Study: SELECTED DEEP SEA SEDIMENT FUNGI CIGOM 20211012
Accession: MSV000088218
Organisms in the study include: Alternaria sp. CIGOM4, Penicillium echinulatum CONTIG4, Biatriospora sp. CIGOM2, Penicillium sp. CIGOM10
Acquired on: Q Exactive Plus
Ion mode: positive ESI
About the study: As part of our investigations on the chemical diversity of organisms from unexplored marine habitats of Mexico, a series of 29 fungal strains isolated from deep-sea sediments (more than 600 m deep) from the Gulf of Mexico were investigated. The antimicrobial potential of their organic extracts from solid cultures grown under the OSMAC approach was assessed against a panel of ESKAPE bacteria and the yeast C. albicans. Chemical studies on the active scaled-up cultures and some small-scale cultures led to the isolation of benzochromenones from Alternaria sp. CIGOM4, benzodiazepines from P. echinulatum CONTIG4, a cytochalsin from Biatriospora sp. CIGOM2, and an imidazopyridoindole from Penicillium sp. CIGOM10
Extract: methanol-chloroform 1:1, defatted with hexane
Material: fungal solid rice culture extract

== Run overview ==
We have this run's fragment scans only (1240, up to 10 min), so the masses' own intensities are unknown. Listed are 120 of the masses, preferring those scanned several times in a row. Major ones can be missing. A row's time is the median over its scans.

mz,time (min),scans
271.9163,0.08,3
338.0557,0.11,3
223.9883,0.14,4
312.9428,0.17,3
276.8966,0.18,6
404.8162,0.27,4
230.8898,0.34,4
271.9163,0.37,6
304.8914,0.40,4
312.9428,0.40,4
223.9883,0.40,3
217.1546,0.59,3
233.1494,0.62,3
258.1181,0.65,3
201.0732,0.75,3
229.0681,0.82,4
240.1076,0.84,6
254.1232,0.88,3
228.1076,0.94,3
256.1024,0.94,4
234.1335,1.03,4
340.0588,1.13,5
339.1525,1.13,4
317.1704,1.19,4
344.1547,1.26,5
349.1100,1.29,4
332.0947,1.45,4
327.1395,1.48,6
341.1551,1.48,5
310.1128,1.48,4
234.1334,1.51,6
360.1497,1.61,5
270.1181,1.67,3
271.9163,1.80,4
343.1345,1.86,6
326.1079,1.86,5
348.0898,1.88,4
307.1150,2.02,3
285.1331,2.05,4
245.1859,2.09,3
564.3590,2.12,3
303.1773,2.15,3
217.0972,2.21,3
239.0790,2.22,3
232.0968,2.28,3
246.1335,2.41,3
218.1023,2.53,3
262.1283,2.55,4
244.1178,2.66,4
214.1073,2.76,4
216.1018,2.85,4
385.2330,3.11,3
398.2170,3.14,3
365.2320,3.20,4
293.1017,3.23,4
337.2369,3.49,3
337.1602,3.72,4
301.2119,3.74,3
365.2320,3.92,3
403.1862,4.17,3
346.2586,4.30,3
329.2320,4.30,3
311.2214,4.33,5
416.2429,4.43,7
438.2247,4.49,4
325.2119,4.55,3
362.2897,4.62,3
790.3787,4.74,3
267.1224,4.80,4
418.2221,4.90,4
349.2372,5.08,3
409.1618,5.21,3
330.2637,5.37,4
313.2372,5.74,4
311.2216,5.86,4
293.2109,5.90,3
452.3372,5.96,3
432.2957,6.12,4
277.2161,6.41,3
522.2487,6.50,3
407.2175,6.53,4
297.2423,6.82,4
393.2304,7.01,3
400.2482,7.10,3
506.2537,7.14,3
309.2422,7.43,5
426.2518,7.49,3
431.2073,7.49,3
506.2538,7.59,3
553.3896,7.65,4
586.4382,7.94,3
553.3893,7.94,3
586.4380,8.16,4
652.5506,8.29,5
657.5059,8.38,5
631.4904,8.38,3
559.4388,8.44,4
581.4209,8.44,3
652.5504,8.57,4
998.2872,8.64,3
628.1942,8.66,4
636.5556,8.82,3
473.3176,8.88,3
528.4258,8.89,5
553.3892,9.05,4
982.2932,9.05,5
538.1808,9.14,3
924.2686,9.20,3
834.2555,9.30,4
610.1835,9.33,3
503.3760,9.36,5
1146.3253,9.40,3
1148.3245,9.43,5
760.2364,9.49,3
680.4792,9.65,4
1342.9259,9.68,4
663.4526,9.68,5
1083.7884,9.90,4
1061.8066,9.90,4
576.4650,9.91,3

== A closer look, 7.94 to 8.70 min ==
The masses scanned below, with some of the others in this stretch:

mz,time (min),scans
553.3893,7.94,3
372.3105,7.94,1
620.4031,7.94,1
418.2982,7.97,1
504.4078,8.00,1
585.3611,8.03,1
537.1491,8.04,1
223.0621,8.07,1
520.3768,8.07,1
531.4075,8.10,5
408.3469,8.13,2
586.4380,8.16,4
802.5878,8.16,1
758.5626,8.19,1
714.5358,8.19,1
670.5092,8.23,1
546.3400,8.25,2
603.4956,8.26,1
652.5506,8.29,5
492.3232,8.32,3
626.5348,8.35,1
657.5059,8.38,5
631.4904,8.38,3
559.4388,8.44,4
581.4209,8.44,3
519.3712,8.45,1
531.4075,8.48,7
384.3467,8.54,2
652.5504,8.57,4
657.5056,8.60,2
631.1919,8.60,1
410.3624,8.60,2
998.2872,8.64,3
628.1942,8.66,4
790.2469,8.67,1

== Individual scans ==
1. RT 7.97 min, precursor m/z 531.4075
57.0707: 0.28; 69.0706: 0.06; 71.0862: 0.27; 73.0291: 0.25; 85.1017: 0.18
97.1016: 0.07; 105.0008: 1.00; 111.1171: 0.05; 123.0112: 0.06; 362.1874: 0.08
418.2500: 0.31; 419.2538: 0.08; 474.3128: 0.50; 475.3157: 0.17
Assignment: Ion C30H59O5S+, likely [M+H]+ of C30H58O5S; structure open. Class: Carboxylic acids and derivatives.
Structure candidates for C30H58O5S [M+H]+, most likely first:
  Didodecyl 3,3'-sulphinylbispropionate, CCCCCCCCCCCCOC(=O)CC[S+]([O-])CCC(=O)OCCCCCCCCCCCC, p=0.21
  not listed, p=0.79
Peak assignments:
  57.0707 C4H9+
  69.0706 C5H9+
  71.0862 C5H11+
  73.0291 C3H5O2+
  85.1017 C6H13+
  97.1016 C7H13+
  105.0008 C3H5O2S+
  111.1171 C8H15+
  123.0112 C3H7O3S+

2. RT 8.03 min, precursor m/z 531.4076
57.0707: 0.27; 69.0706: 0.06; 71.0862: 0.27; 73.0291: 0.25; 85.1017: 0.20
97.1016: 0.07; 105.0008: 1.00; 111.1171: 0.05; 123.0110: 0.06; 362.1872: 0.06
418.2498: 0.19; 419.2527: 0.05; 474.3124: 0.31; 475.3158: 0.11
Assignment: Ion C30H59O5S+, likely [M+H]+ of C30H58O5S; structure open. Class: Carboxylic acids and derivatives.
Structure candidates for C30H58O5S [M+H]+, most likely first:
  Didodecyl 3,3'-sulphinylbispropionate, CCCCCCCCCCCCOC(=O)CC[S+]([O-])CCC(=O)OCCCCCCCCCCCC, p=0.21
  not listed, p=0.79
Peak assignments:
  57.0707 C4H9+
  69.0706 C5H9+
  71.0862 C5H11+
  73.0291 C3H5O2+
  85.1017 C6H13+
  97.1016 C7H13+
  105.0008 C3H5O2S+
  111.1171 C8H15+
  123.0110 C3H7O3S+

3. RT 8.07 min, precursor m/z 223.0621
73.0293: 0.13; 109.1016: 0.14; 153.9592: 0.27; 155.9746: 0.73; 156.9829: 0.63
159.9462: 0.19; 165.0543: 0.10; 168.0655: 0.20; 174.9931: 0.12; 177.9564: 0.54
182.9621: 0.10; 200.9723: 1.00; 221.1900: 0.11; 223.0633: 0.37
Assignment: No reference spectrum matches. Formula: undetermined.

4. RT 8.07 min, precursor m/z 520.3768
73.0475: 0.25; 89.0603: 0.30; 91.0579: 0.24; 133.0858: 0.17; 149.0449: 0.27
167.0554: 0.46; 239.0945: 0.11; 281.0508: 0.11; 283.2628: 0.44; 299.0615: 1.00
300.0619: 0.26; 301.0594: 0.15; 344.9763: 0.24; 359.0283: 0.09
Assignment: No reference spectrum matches. Formula: undetermined. Fragments with one fitting formula: 149.0449 C5H9O5+, 133.0858 C6H13O3+, 89.0603 C4H9O2+. Commonly read as 133.0858 (polyethylene glycol unit), 89.0603 (polyethylene glycol unit), though other structures fit.

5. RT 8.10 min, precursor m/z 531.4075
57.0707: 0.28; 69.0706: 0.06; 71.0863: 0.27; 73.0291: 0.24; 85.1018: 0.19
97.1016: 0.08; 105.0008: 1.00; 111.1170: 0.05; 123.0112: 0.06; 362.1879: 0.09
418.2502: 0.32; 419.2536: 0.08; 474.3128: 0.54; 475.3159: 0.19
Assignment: Ion C30H59O5S+, likely [M+H]+ of C30H58O5S; structure open.
Structure candidates for C30H58O5S [M+H]+, most likely first:
  Didodecyl 3,3'-sulphinylbispropionate, CCCCCCCCCCCCOC(=O)CC[S+]([O-])CCC(=O)OCCCCCCCCCCCC, p=0.21
  not listed, p=0.79
Peak assignments:
  57.0707 C4H9+
  69.0706 C5H9+
  71.0863 C5H11+
  73.0291 C3H5O2+
  85.1018 C6H13+
  97.1016 C7H13+
  105.0008 C3H5O2S+
  111.1170 C8H15+
  123.0112 C3H7O3S+

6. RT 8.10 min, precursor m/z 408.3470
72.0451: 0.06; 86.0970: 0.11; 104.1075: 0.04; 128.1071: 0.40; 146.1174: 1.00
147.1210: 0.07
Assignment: Ion C25H46NO3+, likely [M+H]+ of C25H45NO3; structure open. Class: Fatty Acyls.
Structure candidates for C25H45NO3 [M+H]+, most likely first:
  CCCCCC=CCC=CCCCCCCCC(=O)OCCCCCNC(C)=O (in silico), p=0.11
  not listed, p=0.89
Peak assignments:
  72.0451 C3H6NO+
  86.0970 C5H12N+
  128.1071 C7H14NO+
  146.1174 C7H16NO2+

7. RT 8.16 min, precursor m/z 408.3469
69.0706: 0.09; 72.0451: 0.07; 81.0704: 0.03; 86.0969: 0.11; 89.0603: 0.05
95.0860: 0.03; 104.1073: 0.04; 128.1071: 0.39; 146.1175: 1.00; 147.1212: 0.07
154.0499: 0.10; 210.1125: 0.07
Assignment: Ion C25H46NO3+, likely [M+H]+ of C25H45NO3; structure open.
Structure candidates for C25H45NO3 [M+H]+, most likely first:
  CCCCCC=CCC=CCCCCCCCC(=O)OCCCCCNC(C)=O (in silico), p=0.11
  not listed, p=0.89
Peak assignments:
  69.0706 C5H9+
  72.0451 C3H6NO+
  86.0969 C5H12N+
  128.1071 C7H14NO+
  146.1175 C7H16NO2+
  154.0499 C7H8NO3+
  210.1125 C11H16NO3+

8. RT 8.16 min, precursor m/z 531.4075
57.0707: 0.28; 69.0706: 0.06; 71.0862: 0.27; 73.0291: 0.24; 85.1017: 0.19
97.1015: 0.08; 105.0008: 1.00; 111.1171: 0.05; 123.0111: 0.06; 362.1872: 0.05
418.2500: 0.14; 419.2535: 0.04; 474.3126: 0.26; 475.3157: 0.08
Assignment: Ion C30H59O5S+, likely [M+H]+ of C30H58O5S; structure open.
Structure candidates for C30H58O5S [M+H]+, most likely first:
  Didodecyl 3,3'-sulphinylbispropionate, CCCCCCCCCCCCOC(=O)CC[S+]([O-])CCC(=O)OCCCCCCCCCCCC, p=0.21
  not listed, p=0.79
Peak assignments:
  57.0707 C4H9+
  69.0706 C5H9+
  71.0862 C5H11+
  73.0291 C3H5O2+
  85.1017 C6H13+
  97.1015 C7H13+
  105.0008 C3H5O2S+
  111.1171 C8H15+
  123.0111 C3H7O3S+

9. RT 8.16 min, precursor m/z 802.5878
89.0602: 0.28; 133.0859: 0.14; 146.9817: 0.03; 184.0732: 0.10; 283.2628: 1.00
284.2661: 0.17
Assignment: Ion formula C40H84NO14+; adduct and structure open.

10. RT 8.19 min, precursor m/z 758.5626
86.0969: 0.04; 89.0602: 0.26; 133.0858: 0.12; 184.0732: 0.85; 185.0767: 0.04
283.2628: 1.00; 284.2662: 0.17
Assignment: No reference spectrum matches. Formula: undetermined. Fragments with one fitting formula: 133.0858 C6H13O3+, 89.0602 C4H9O2+. Commonly read as 89.0602 (polyethylene glycol unit), though other structures fit.

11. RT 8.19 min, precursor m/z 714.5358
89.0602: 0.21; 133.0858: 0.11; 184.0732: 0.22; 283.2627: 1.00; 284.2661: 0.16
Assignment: Ion formula C36H76NO12+; adduct and structure open.

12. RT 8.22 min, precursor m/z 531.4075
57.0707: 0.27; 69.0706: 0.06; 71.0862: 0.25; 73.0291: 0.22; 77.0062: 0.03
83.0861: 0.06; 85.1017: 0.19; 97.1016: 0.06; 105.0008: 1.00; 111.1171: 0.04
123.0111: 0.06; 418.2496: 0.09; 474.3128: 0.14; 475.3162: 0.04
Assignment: Ion C30H59O5S+, likely [M+H]+ of C30H58O5S; structure open.
Structure candidates for C30H58O5S [M+H]+, most likely first:
  Didodecyl 3,3'-sulphinylbispropionate, CCCCCCCCCCCCOC(=O)CC[S+]([O-])CCC(=O)OCCCCCCCCCCCC, p=0.21
  not listed, p=0.79
Peak assignments:
  57.0707 C4H9+
  69.0706 C5H9+
  71.0862 C5H11+
  73.0291 C3H5O2+
  83.0861 C6H11+
  85.1017 C6H13+
  97.1016 C7H13+
  105.0008 C3H5O2S+
  111.1171 C8H15+
  123.0111 C3H7O3S+

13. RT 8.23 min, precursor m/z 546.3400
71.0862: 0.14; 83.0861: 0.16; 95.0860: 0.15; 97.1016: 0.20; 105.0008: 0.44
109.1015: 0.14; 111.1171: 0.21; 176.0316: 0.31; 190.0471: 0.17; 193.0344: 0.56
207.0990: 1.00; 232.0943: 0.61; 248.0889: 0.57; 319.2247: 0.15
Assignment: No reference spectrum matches. Formula: undetermined. Fragments with one fitting formula: 111.1171 C8H15+, 109.1015 C8H13+, 97.1016 C7H13+, 95.0860 C7H11+, 83.0861 C6H11+.

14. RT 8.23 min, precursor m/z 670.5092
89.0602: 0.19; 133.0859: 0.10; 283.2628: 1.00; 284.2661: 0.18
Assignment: Ion formula C34H72NO11+; adduct and structure open.

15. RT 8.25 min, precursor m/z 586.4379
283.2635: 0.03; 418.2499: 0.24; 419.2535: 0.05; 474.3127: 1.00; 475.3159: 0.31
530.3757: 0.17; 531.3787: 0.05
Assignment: Ion C36H61NO3P+, likely [M+H]+ of C36H60NO3P; structure open.

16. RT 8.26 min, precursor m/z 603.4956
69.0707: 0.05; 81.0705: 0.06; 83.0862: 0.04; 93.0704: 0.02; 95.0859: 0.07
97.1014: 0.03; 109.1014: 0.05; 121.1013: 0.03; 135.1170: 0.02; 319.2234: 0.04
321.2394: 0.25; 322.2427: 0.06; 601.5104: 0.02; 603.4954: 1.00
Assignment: Best ion formula, uncertain: C36H68NaO5+.

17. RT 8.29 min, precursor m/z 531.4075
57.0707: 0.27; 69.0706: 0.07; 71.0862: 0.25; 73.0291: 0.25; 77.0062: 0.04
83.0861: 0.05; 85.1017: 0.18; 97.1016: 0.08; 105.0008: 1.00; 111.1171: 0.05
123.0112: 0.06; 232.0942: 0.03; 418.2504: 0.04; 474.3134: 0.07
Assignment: Ion C30H59O5S+, likely [M+H]+ of C30H58O5S; structure open.
Structure candidates for C30H58O5S [M+H]+, most likely first:
  Didodecyl 3,3'-sulphinylbispropionate, CCCCCCCCCCCCOC(=O)CC[S+]([O-])CCC(=O)OCCCCCCCCCCCC, p=0.21
  not listed, p=0.79
Peak assignments:
  57.0707 C4H9+
  69.0706 C5H9+
  71.0862 C5H11+
  73.0291 C3H5O2+
  83.0861 C6H11+
  85.1017 C6H13+
  97.1016 C7H13+
  105.0008 C3H5O2S+
  111.1171 C8H15+
  123.0112 C3H7O3S+

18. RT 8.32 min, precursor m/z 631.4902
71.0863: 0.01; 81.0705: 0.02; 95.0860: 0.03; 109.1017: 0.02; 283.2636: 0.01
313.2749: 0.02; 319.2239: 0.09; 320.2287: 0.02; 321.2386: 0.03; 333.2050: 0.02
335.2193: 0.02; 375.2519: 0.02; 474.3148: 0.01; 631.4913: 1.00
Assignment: Best ion formula, uncertain: C37H68NaO6+. Another ion of the same compound would help confirm this.
Peak assignments:
  71.0863 C5H11+
  81.0705 C6H9+
  95.0860 C7H11+
  109.1017 C8H13+
  283.2636 C18H35O2+
  313.2749 C19H37O3+
  333.2050 C18H30NaO4+
  335.2193 C18H32NaO4+
  375.2519 C21H36NaO4+
  631.4913 C37H68NaO6+ precursor

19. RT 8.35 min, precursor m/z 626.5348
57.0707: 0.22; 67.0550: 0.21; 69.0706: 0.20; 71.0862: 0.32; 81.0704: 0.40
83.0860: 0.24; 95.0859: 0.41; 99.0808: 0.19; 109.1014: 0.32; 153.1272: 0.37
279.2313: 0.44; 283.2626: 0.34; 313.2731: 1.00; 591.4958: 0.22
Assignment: Ion formula C37H72NO6+; adduct and structure open.
Peak assignments:
  57.0707 C4H9+
  67.0550 C5H7+
  69.0706 C5H9+
  71.0862 C5H11+
  81.0704 C6H9+
  83.0860 C6H11+
  95.0859 C7H11+
  99.0808 C6H11O+
  109.1014 C8H13+
  153.1272 C10H17O+

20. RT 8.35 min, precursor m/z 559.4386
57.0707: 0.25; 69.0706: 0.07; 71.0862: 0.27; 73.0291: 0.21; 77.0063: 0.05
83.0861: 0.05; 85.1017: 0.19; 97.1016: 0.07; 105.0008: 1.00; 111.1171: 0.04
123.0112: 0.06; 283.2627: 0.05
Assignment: Ion formula C32H63O5S+; adduct and structure open. Class: Carboxylic acids and derivatives.
Peak assignments:
  57.0707 C4H9+
  69.0706 C5H9+
  71.0862 C5H11+
  73.0291 C3H5O2+
  77.0063 C2H5OS+
  83.0861 C6H11+
  85.1017 C6H13+
  97.1016 C7H13+
  105.0008 C3H5O2S+
  111.1171 C8H15+
  123.0112 C3H7O3S+

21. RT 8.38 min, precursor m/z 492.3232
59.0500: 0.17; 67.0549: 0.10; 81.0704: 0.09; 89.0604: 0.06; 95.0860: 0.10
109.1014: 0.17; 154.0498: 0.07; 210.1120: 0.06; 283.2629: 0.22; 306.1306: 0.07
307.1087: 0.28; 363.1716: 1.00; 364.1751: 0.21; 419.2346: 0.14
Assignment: Ion formula C28H47NO4P+; adduct and structure open. A better scan would help confirm this.

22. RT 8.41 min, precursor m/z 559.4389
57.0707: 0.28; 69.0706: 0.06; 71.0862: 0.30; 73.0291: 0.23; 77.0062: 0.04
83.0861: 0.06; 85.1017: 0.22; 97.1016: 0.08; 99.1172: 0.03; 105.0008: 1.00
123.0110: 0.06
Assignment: Ion formula C32H63O5S+; adduct and structure open.
Peak assignments:
  57.0707 C4H9+
  69.0706 C5H9+
  71.0862 C5H11+
  73.0291 C3H5O2+
  83.0861 C6H11+
  85.1017 C6H13+
  97.1016 C7H13+
  105.0008 C3H5O2S+
  123.0110 C3H7O3S+

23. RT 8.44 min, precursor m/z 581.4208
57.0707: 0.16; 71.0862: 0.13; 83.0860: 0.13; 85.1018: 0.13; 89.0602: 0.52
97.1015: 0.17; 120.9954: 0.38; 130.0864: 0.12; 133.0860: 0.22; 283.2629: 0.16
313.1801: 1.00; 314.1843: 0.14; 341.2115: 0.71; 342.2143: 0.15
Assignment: Ion C32H62NaO5S+, likely [M+Na]+ of C32H62O5S; structure open. Another ion of the same compound would help confirm this.
Peak assignments:
  57.0707 C4H9+
  71.0862 C5H11+
  83.0860 C6H11+
  85.1018 C6H13+
  97.1015 C7H13+
  120.9954 C3H5O3S+
  283.2629 C18H35O2+

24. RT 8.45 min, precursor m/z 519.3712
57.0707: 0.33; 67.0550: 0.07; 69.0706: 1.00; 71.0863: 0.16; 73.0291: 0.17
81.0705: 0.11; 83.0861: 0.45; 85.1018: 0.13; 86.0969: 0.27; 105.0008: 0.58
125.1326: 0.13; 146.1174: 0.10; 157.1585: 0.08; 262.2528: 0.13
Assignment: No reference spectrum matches. Formula: undetermined. Fragments with one fitting formula: 146.1174 C7H16NO2+, 125.1326 C9H17+, 86.0969 C5H12N+, 85.1018 C6H13+, 83.0861 C6H11+, 81.0705 C6H9+. Commonly read as 86.0969 (leucine or isoleucine immonium), though other structures fit.

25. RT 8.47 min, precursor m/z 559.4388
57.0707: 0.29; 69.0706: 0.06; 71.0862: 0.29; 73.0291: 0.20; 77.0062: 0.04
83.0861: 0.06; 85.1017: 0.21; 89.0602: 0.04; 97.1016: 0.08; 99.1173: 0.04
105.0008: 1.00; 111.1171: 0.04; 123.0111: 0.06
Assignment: Elutes with scan 23, and the two masses fit one molecule, C32H62O5S, as [M+Na]+ there and [M+H]+ here. That would make the ion C32H63O5S+.
Peak assignments:
  57.0707 C4H9+
  69.0706 C5H9+
  71.0862 C5H11+
  73.0291 C3H5O2+
  83.0861 C6H11+
  85.1017 C6H13+
  97.1016 C7H13+
  105.0008 C3H5O2S+
  111.1171 C8H15+
  123.0111 C3H7O3S+

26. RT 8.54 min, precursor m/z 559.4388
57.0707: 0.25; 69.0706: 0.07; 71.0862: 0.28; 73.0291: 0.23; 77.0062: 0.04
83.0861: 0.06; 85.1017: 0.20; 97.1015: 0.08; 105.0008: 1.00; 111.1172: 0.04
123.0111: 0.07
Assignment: Elutes with scan 23, and together they fit one molecule, C32H62O5S, as [M+Na]+ there and [M+H]+ here. So this ion is probably C32H63O5S+.
Peak assignments:
  57.0707 C4H9+
  69.0706 C5H9+
  71.0862 C5H11+
  73.0291 C3H5O2+
  83.0861 C6H11+
  85.1017 C6H13+
  97.1015 C7H13+
  105.0008 C3H5O2S+
  111.1172 C8H15+
  123.0111 C3H7O3S+

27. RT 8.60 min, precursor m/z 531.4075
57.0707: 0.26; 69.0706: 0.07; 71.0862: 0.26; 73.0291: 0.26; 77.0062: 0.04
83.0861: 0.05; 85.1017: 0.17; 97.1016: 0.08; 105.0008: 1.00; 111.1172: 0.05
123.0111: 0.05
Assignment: [M+H]+ of C30H58O5S; probably CCCCCCCCCCCCOC(=O)CCSCCC(=O)OCCCCCCC(O)CCCCC or a near isomer.
Peak assignments:
  57.0707 C4H9+
  69.0706 C5H9+
  71.0862 C5H11+
  73.0291 C3H5O2+
  83.0861 C6H11+
  85.1017 C6H13+
  97.1016 C7H13+
  105.0008 C3H5O2S+
  111.1172 C8H15+
  123.0111 C3H7O3S+

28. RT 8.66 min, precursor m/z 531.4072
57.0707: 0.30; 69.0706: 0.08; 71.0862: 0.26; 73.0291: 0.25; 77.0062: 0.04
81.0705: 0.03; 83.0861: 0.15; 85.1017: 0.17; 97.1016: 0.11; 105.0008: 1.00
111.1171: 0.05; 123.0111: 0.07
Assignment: [M+H]+ of C30H58O5S; probably CCCCCCCCCCCCOC(=O)CCSCCC(=O)OCCCCCCC(O)CCCCC or a near isomer.
Peak assignments:
  57.0707 C4H9+
  69.0706 C5H9+
  71.0862 C5H11+
  73.0291 C3H5O2+
  77.0062 C2H5OS+
  83.0861 C6H11+
  85.1017 C6H13+
  97.1016 C7H13+
  105.0008 C3H5O2S+
  111.1171 C8H15+
  123.0111 C3H7O3S+

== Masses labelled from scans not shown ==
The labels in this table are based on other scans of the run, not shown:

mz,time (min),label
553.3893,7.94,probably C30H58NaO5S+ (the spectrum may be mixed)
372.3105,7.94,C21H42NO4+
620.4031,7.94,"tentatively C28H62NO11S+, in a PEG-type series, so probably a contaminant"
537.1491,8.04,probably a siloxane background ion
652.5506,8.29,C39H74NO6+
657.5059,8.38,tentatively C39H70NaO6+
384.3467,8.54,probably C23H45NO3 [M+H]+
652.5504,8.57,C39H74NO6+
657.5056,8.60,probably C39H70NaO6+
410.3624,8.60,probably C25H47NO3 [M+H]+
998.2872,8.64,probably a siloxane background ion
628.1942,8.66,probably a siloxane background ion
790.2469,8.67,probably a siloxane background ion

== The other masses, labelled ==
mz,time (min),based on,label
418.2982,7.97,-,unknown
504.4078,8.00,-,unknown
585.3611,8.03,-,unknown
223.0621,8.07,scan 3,unknown
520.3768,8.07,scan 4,unknown
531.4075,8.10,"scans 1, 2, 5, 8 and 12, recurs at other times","probably C30H58O5S [M+H]+ (perhaps background, or a peak's tail)"
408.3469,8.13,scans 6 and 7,probably C25H45NO3 [M+H]+
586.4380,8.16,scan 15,probably C36H60NO3P [M+H]+
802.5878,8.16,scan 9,probably C40H84NO14+
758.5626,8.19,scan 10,unknown
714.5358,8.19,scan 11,probably C36H76NO12+
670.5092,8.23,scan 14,probably C34H72NO11+
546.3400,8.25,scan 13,unknown
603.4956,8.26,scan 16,tentatively C36H68NaO5+
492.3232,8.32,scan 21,probably C28H47NO4P+
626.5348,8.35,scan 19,C37H72NO6+
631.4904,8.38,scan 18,tentatively C37H68NaO6+
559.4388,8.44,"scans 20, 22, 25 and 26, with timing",probably [M+H]+ of the molecule that gives 581.4209 (C32H62O5S)
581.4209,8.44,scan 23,probably C32H62O5S [M+Na]+
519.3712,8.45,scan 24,unknown
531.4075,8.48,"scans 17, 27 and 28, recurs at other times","likely CCCCCCCCCCCCOC(=O)CCSCCC(=O)OCCCCCCC(O)CCCCC or an isomer, C30H58O5S [M+H]+, usually a lab contaminant (perhaps background, or a peak's tail)"
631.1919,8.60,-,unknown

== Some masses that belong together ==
- At 8.44 min, 2 masses probably come from one molecule, C32H62O5S: 581.4209 [M+Na]+ and 559.4388 [M+H]+.